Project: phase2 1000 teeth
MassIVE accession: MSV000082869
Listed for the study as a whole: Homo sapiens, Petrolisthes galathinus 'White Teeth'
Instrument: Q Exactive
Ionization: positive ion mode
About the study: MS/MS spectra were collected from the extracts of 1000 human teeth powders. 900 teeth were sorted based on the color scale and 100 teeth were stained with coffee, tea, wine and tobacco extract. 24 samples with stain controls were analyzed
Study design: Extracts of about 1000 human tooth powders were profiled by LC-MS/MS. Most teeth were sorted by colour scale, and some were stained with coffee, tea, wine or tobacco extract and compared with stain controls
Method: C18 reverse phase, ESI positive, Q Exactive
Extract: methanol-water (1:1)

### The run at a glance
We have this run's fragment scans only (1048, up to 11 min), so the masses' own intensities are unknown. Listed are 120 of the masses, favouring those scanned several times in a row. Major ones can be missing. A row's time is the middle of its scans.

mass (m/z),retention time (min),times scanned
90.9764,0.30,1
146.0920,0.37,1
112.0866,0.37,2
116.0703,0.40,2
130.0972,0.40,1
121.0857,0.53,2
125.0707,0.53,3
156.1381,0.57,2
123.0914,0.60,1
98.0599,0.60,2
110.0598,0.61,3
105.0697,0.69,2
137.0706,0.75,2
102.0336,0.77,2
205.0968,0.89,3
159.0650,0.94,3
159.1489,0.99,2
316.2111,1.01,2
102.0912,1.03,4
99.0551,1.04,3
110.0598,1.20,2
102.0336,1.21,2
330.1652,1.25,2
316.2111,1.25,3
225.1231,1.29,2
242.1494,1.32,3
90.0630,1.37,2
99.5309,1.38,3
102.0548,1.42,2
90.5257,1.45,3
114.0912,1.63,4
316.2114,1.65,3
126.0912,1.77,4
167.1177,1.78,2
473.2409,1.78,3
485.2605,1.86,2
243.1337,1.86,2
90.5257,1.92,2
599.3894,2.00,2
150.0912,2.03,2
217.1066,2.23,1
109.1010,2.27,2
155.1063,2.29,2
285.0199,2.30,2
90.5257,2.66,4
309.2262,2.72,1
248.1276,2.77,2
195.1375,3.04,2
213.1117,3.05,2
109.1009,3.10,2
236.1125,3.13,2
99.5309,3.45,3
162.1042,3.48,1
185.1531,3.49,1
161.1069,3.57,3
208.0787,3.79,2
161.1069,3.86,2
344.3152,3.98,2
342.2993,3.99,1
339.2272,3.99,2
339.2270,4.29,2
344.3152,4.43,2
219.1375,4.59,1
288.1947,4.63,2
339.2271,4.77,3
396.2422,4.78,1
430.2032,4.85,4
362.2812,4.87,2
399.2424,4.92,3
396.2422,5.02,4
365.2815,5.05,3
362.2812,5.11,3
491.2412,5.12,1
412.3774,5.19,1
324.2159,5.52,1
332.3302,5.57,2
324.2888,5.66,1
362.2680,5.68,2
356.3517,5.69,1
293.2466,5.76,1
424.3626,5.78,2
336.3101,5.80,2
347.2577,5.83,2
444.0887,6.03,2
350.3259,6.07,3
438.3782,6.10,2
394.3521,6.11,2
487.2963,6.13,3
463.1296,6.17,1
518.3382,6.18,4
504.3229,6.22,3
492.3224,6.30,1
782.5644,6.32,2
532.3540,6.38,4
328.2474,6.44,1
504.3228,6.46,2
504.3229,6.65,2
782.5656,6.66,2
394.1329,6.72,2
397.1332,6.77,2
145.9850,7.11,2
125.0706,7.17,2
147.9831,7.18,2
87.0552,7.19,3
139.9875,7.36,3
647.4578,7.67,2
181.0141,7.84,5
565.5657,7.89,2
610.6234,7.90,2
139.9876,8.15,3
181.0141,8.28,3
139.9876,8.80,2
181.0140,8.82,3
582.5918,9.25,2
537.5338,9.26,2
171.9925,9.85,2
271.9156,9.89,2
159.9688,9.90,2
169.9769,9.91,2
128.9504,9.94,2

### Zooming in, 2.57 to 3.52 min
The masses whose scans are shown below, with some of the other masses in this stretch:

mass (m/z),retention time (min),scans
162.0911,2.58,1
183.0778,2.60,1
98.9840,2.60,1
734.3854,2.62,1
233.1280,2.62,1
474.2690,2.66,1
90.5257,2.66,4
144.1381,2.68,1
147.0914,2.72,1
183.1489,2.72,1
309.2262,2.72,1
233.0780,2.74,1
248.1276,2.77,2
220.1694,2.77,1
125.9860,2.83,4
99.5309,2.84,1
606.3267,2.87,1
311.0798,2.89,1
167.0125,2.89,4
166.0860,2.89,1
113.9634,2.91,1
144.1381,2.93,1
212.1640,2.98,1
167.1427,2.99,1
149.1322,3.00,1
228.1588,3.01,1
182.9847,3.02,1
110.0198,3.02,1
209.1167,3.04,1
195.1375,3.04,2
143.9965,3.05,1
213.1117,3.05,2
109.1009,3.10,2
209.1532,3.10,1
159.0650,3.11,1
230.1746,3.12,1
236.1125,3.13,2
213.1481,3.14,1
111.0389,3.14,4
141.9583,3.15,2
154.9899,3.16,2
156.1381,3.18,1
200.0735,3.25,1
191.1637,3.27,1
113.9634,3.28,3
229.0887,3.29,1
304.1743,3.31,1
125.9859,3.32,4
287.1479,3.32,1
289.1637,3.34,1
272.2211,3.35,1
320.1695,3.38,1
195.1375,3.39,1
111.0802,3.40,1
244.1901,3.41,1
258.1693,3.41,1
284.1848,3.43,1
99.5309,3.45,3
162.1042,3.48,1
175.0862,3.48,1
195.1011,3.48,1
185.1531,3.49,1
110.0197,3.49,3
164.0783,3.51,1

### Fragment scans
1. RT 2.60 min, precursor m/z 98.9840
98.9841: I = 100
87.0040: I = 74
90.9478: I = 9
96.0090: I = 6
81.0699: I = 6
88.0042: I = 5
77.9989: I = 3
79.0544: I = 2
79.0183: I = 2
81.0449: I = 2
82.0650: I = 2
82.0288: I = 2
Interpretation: The ion is H4O4P+. Possibly formed in the source.

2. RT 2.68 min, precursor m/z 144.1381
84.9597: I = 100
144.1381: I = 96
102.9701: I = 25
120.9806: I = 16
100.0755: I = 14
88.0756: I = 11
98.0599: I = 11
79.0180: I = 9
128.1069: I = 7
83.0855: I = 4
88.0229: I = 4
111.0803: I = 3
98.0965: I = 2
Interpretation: Best ion formula, uncertain: C8H18NO+. Some main peaks are unassigned, so the spectrum may be mixed.

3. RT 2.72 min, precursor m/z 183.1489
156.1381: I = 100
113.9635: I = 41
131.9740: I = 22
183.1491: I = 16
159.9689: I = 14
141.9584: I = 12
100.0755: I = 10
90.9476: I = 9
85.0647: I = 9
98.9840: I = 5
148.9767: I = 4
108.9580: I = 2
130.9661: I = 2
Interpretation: Ion C10H19N2O+, likely [M+H]+ of C10H18N2O; structure open. Confidence 0.88.
Annotated peaks:
- 85.0647 = C5H9O+ (C5H10N2 lost)
- 100.0755 = C5H10NO+ (C5H9N lost)
- 156.1381 = C9H18NO+ (HCN lost)
- 183.1491 = C10H19N2O+ precursor

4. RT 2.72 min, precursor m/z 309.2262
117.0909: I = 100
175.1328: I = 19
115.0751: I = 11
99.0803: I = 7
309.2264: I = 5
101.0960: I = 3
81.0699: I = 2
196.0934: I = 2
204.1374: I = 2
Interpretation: Tentatively PPG (5), CC(O)COC(C)COC(C)COC(C)COC(C)CO or a related isomer (C15H32O6, [M+H]+). Confidence 0.50. Class: Organooxygen compounds.
Annotated peaks:
- 99.0803 = C6H11O+
- 115.0751 = C6H11O2+
- 117.0909 = C6H13O2+ (C9H20O4 lost)
- 175.1328 = C9H19O3+ (C6H14O3 lost)
- 309.2264 = C15H33O6+ precursor
Ranked candidates for C15H32O6 [M+H]+:
- PPG (5), CC(O)COC(C)COC(C)COC(C)COC(C)CO: 0.20
- OCCCOCCCOCCCOCCCOCCCO: 0.10
- CC(O)COCC(C)OC(C)COCC(C)OC(C)CO: 0.08
- CC(O)COC(C)COCC(C)OCC(C)OCC(C)O: 0.05
- CC(O)COCC(C)OCC(C)OCC(C)OCC(C)O (in silico): 0.03
- other: 0.54

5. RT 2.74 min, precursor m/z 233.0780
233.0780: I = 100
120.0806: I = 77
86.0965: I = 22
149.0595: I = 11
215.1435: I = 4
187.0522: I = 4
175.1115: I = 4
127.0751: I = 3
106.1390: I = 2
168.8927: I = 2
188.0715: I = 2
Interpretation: By mass alone: 86.0965 C5H12N+. Commonly read as 86.0965 (leucine or isoleucine immonium), though other structures fit. No formula scored well. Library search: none.

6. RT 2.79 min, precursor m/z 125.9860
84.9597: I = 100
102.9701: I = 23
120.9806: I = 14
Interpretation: Likely calcium adduct ion: CaC3H4NO2+. Confidence 0.65.

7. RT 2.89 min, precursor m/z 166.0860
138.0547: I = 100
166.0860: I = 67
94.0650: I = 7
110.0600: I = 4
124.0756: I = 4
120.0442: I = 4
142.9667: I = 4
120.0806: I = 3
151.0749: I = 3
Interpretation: Tentatively benzocaine, CCOC(=O)c1ccc(N)cc1 (C9H11NO2, [M+H]+). Confidence 0.67.
Annotated peaks:
- 94.0650 = C6H8N+ (C3H4O2 lost)
- 110.0600 = C6H8NO+ (C3H4O lost)
- 124.0756 = C7H10NO+ (C2H2O lost)
- 138.0547 = C7H8NO2+ (C2H4 lost)
- 166.0860 = C9H12NO2+ precursor
Ranked candidates for C9H11NO2 [M+H]+:
- benzocaine, CCOC(=O)c1ccc(N)cc1: 0.67
- Ethyl 3-aminobenzoate, CCOC(=O)c1cccc(N)c1: 0.10
- other: 0.23

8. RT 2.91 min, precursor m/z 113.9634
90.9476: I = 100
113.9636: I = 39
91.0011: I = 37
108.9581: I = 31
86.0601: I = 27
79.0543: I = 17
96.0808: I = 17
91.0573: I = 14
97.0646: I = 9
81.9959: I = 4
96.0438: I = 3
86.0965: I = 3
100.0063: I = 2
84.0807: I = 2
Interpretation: No formula scored well. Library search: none.

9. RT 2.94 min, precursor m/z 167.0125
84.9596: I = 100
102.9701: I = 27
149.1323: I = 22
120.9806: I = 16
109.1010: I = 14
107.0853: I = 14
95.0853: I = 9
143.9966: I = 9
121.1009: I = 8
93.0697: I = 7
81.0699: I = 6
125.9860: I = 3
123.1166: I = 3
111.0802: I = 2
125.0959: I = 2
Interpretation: Likely calcium adduct ion: CaC5H7N2O2+. Confidence 0.52.

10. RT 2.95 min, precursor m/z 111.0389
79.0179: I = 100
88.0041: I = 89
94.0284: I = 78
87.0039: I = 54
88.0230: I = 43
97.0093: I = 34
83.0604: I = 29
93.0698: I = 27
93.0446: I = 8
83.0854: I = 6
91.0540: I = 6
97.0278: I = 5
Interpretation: No formula scored well. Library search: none.

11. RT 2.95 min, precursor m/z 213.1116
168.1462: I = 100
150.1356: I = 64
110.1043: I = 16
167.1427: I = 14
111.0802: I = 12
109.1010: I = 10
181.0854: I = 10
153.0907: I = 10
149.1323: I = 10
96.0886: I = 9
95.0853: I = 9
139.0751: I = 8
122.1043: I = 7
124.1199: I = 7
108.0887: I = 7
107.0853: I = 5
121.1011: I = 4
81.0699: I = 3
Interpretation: The ion is C11H17O4+. A better scan would help confirm this. Some main peaks are unassigned, so the spectrum may be mixed.

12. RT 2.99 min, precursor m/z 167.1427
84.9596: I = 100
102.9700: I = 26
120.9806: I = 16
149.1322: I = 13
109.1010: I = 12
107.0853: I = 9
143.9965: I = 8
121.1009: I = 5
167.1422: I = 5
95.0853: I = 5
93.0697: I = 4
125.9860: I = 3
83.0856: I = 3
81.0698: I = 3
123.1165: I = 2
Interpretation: The ion is C11H19O+. Some main peaks are unassigned, so the spectrum may be mixed.

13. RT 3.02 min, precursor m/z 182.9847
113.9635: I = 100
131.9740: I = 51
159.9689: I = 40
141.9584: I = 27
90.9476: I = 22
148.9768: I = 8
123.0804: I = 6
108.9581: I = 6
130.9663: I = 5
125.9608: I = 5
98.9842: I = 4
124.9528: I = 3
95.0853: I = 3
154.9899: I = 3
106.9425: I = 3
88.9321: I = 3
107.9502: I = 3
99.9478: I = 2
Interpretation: Likely inorganic or metal-containing ion. Confidence 0.80.

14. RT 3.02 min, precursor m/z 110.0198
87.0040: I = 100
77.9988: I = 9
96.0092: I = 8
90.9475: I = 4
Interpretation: Likely inorganic or metal-containing ion. A better scan would help confirm this. Confidence 0.90.

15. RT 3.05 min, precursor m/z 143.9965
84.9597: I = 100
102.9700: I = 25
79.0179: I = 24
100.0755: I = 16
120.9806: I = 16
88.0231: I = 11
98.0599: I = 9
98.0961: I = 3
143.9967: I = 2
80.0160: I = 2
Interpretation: Likely calcium adduct ion: CaC3H6NO3+. Confidence 0.58.

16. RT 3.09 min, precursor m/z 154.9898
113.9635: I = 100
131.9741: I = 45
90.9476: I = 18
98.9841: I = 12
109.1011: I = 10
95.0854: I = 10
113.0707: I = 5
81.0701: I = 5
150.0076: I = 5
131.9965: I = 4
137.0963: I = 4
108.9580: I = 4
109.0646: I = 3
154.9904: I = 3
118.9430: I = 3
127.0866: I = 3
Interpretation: Likely inorganic or metal-containing ion. Confidence 0.80.

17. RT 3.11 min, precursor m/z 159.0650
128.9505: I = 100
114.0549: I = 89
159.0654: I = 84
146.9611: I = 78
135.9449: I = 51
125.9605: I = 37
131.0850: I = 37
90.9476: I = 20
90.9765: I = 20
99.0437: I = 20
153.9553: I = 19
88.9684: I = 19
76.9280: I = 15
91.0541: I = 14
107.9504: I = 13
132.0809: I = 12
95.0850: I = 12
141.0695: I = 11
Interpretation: Likely inorganic or metal-containing ion. A better scan would help confirm this. Confidence 0.78.

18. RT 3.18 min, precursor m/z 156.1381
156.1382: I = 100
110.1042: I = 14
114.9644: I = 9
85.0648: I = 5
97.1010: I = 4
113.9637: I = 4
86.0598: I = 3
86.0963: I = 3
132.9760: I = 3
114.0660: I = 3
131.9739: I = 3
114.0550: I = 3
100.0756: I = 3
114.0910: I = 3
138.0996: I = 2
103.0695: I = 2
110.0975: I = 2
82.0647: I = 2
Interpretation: Best ion formula, uncertain: C9H18NO+.

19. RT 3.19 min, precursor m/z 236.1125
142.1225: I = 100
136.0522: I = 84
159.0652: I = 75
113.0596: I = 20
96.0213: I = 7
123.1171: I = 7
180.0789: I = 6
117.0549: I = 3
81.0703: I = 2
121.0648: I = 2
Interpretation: The ion is C9H18NO6+. A better scan would help confirm this. Confidence 0.97.
Annotated peaks:
- 113.0596 = C6H9O2+ (C3H9NO4 lost)
- 136.0522 = C8H8O2+•
- 159.0652 = C7H11O4+ (C2H7NO2 lost)

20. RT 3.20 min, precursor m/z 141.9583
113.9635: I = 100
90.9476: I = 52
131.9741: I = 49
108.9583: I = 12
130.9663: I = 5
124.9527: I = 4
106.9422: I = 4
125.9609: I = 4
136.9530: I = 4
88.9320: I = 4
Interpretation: Likely inorganic or metal-containing ion. Confidence 0.80.

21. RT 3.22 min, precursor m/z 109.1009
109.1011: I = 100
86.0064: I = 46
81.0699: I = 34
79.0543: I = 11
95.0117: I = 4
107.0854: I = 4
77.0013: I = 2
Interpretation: The ion is C8H13+.

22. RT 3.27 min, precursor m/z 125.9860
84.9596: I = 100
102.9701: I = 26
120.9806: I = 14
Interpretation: Likely calcium adduct ion: CaC3H4NO2+. Confidence 0.65.

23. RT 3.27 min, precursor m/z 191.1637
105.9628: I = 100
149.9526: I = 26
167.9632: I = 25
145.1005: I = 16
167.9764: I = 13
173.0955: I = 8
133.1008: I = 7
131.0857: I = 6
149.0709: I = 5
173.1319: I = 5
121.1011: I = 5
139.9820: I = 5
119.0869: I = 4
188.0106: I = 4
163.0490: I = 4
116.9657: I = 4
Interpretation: No formula scored well. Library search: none.

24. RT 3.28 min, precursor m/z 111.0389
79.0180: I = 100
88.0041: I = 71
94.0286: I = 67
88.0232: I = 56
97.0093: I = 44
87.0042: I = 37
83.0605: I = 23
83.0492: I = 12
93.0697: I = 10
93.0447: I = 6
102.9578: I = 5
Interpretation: No formula scored well. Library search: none.

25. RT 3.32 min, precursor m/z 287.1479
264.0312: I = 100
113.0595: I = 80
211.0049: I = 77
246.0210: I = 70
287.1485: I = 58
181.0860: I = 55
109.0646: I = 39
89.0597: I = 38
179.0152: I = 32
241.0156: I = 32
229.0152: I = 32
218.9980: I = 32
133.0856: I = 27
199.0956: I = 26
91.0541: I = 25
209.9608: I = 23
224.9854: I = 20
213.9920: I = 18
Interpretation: The ion is C14H23O6+. A better scan would help confirm this. Some main peaks are unassigned, so the spectrum may be mixed.

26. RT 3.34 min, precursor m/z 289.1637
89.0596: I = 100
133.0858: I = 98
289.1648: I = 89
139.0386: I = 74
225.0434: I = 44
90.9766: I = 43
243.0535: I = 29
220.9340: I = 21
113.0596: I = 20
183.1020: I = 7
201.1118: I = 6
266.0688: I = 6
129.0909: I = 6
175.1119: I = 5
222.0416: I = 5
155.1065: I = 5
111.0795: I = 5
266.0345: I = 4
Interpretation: Ion C14H25O6+, likely [M+H]+ of C14H24O6; structure open. Confidence 0.88. Class: Carboxylic acids and derivatives. A better scan would help confirm this.
Annotated peaks:
- 89.0596 = C4H9O2+
- 111.0795 = C7H11O+ (C7H14O5 lost)
- 113.0596 = C6H9O2+ (C8H16O4 lost)
- 129.0909 = C7H13O2+ (C7H12O4 lost)
- 133.0858 = C6H13O3+ (C8H12O3 lost)
- 139.0386 = C7H7O3+
- 155.1065 = C9H15O2+ (C5H10O4 lost)
- 175.1119 = C12H15O+
- 183.1020 = C10H15O3+ (C4H10O3 lost)
- 201.1118 = C10H17O4+ (C4H8O2 lost)
- 289.1648 = C14H25O6+ precursor

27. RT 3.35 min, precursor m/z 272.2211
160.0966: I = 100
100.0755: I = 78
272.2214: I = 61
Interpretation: Ion C15H30NO3+, likely [M+H]+ of C15H29NO3; structure open. Confidence 0.87.
Annotated peaks:
- 100.0755 = C5H10NO+ (C10H20O2 lost)
- 160.0966 = C7H14NO3+ (C8H16 lost)
- 272.2214 = C15H30NO3+ precursor
Ranked candidates for C15H29NO3 [M+H]+:
- octyl 5-acetamidopentanoate, CCCCCCCCOC(=O)CCCCNC(C)=O: 0.08
- octan-2-yl 5-acetamidopentanoate, CCCCCCC(C)OC(=O)CCCCNC(C)=O: 0.04
- other: 0.88

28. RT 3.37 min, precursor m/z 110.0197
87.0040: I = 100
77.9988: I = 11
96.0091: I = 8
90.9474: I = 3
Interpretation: Likely inorganic or metal-containing ion. A better scan would help confirm this. Confidence 0.90.

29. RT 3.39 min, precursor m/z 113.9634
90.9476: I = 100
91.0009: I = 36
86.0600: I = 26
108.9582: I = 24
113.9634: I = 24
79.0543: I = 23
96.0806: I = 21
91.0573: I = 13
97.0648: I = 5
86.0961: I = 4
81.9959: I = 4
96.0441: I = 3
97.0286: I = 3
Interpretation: No formula scored well. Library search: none.

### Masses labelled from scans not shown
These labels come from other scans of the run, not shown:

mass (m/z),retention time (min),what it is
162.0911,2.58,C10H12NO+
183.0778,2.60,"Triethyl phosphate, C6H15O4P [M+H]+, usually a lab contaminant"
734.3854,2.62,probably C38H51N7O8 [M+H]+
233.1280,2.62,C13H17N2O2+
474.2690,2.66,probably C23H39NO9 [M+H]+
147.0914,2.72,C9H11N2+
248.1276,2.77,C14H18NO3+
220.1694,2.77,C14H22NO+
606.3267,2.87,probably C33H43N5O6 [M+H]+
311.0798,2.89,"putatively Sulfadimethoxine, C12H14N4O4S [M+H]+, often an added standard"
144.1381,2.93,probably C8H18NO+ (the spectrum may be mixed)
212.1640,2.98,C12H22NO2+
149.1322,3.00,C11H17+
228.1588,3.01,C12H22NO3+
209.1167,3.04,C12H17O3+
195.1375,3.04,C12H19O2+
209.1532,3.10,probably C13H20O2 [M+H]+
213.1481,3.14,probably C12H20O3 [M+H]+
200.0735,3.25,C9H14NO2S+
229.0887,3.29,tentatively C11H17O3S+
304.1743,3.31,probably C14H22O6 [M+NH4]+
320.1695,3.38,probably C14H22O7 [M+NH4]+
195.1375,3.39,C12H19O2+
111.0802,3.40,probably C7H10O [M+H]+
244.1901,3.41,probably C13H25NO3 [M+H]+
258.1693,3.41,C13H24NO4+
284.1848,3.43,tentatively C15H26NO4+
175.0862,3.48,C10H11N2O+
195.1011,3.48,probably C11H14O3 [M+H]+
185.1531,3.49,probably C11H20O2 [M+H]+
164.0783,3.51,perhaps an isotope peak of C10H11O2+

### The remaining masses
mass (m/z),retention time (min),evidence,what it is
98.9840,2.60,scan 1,probably H4O4P+
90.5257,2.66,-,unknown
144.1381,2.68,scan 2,tentatively C8H18NO+ (the spectrum may be mixed)
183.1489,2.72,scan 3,probably C10H18N2O [M+H]+
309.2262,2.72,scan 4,"tentatively PPG (5) or an isomer, C15H32O6 [M+H]+, usually a lab contaminant"
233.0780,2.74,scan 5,unknown
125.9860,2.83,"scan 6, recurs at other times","probably a calcium adduct ion (perhaps background, or a peak's tail)"
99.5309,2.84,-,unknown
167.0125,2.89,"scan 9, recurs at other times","probably a calcium adduct ion (perhaps background, or a peak's tail)"
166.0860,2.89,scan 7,"tentatively benzocaine, C9H11NO2 [M+H]+"
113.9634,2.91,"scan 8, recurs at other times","unknown (perhaps background, or a peak's tail)"
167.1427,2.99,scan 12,probably C11H19O+ (the spectrum may be mixed)
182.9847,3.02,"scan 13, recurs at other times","probably an inorganic or metal-containing ion (perhaps background, or a peak's tail)"
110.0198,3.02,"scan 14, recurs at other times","probably an inorganic or metal-containing ion (perhaps background, or a peak's tail)"
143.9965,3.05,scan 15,probably a calcium adduct ion
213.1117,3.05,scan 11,probably C11H17O4+ (the spectrum may be mixed)
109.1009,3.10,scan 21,probably C8H13+
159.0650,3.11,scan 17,probably an inorganic or metal-containing ion
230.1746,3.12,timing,probably [M+NH4]+ of the molecule that gives 213.1481 (C12H20O3)
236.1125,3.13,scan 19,probably C9H18NO6+
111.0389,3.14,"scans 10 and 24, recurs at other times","unknown (perhaps background, or a peak's tail)"
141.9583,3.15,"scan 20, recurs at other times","probably an inorganic or metal-containing ion (perhaps background, or a peak's tail)"
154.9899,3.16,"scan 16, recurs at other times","probably an inorganic or metal-containing ion (perhaps background, or a peak's tail)"
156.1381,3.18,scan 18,tentatively C9H18NO+
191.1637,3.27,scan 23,unknown
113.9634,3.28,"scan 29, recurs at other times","unknown (perhaps background, or a peak's tail)"
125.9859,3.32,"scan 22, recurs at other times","probably a calcium adduct ion (perhaps background, or a peak's tail)"
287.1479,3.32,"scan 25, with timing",probably [M+H]+ of the molecule that gives 304.1743 (C14H22O6)
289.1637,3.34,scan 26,probably C14H24O6 [M+H]+
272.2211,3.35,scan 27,probably C15H29NO3 [M+H]+
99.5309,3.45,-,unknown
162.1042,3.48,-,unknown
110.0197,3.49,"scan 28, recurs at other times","probably an inorganic or metal-containing ion (perhaps background, or a peak's tail)"

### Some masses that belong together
- At 3.14 min, 2 masses probably come from one molecule, C12H20O3: 213.1481 [M+H]+ and 230.1746 [M+NH4]+.
- At 3.31 min, 2 masses probably come from one molecule, C14H22O6: 304.1743 [M+NH4]+ and 287.1479 [M+H]+.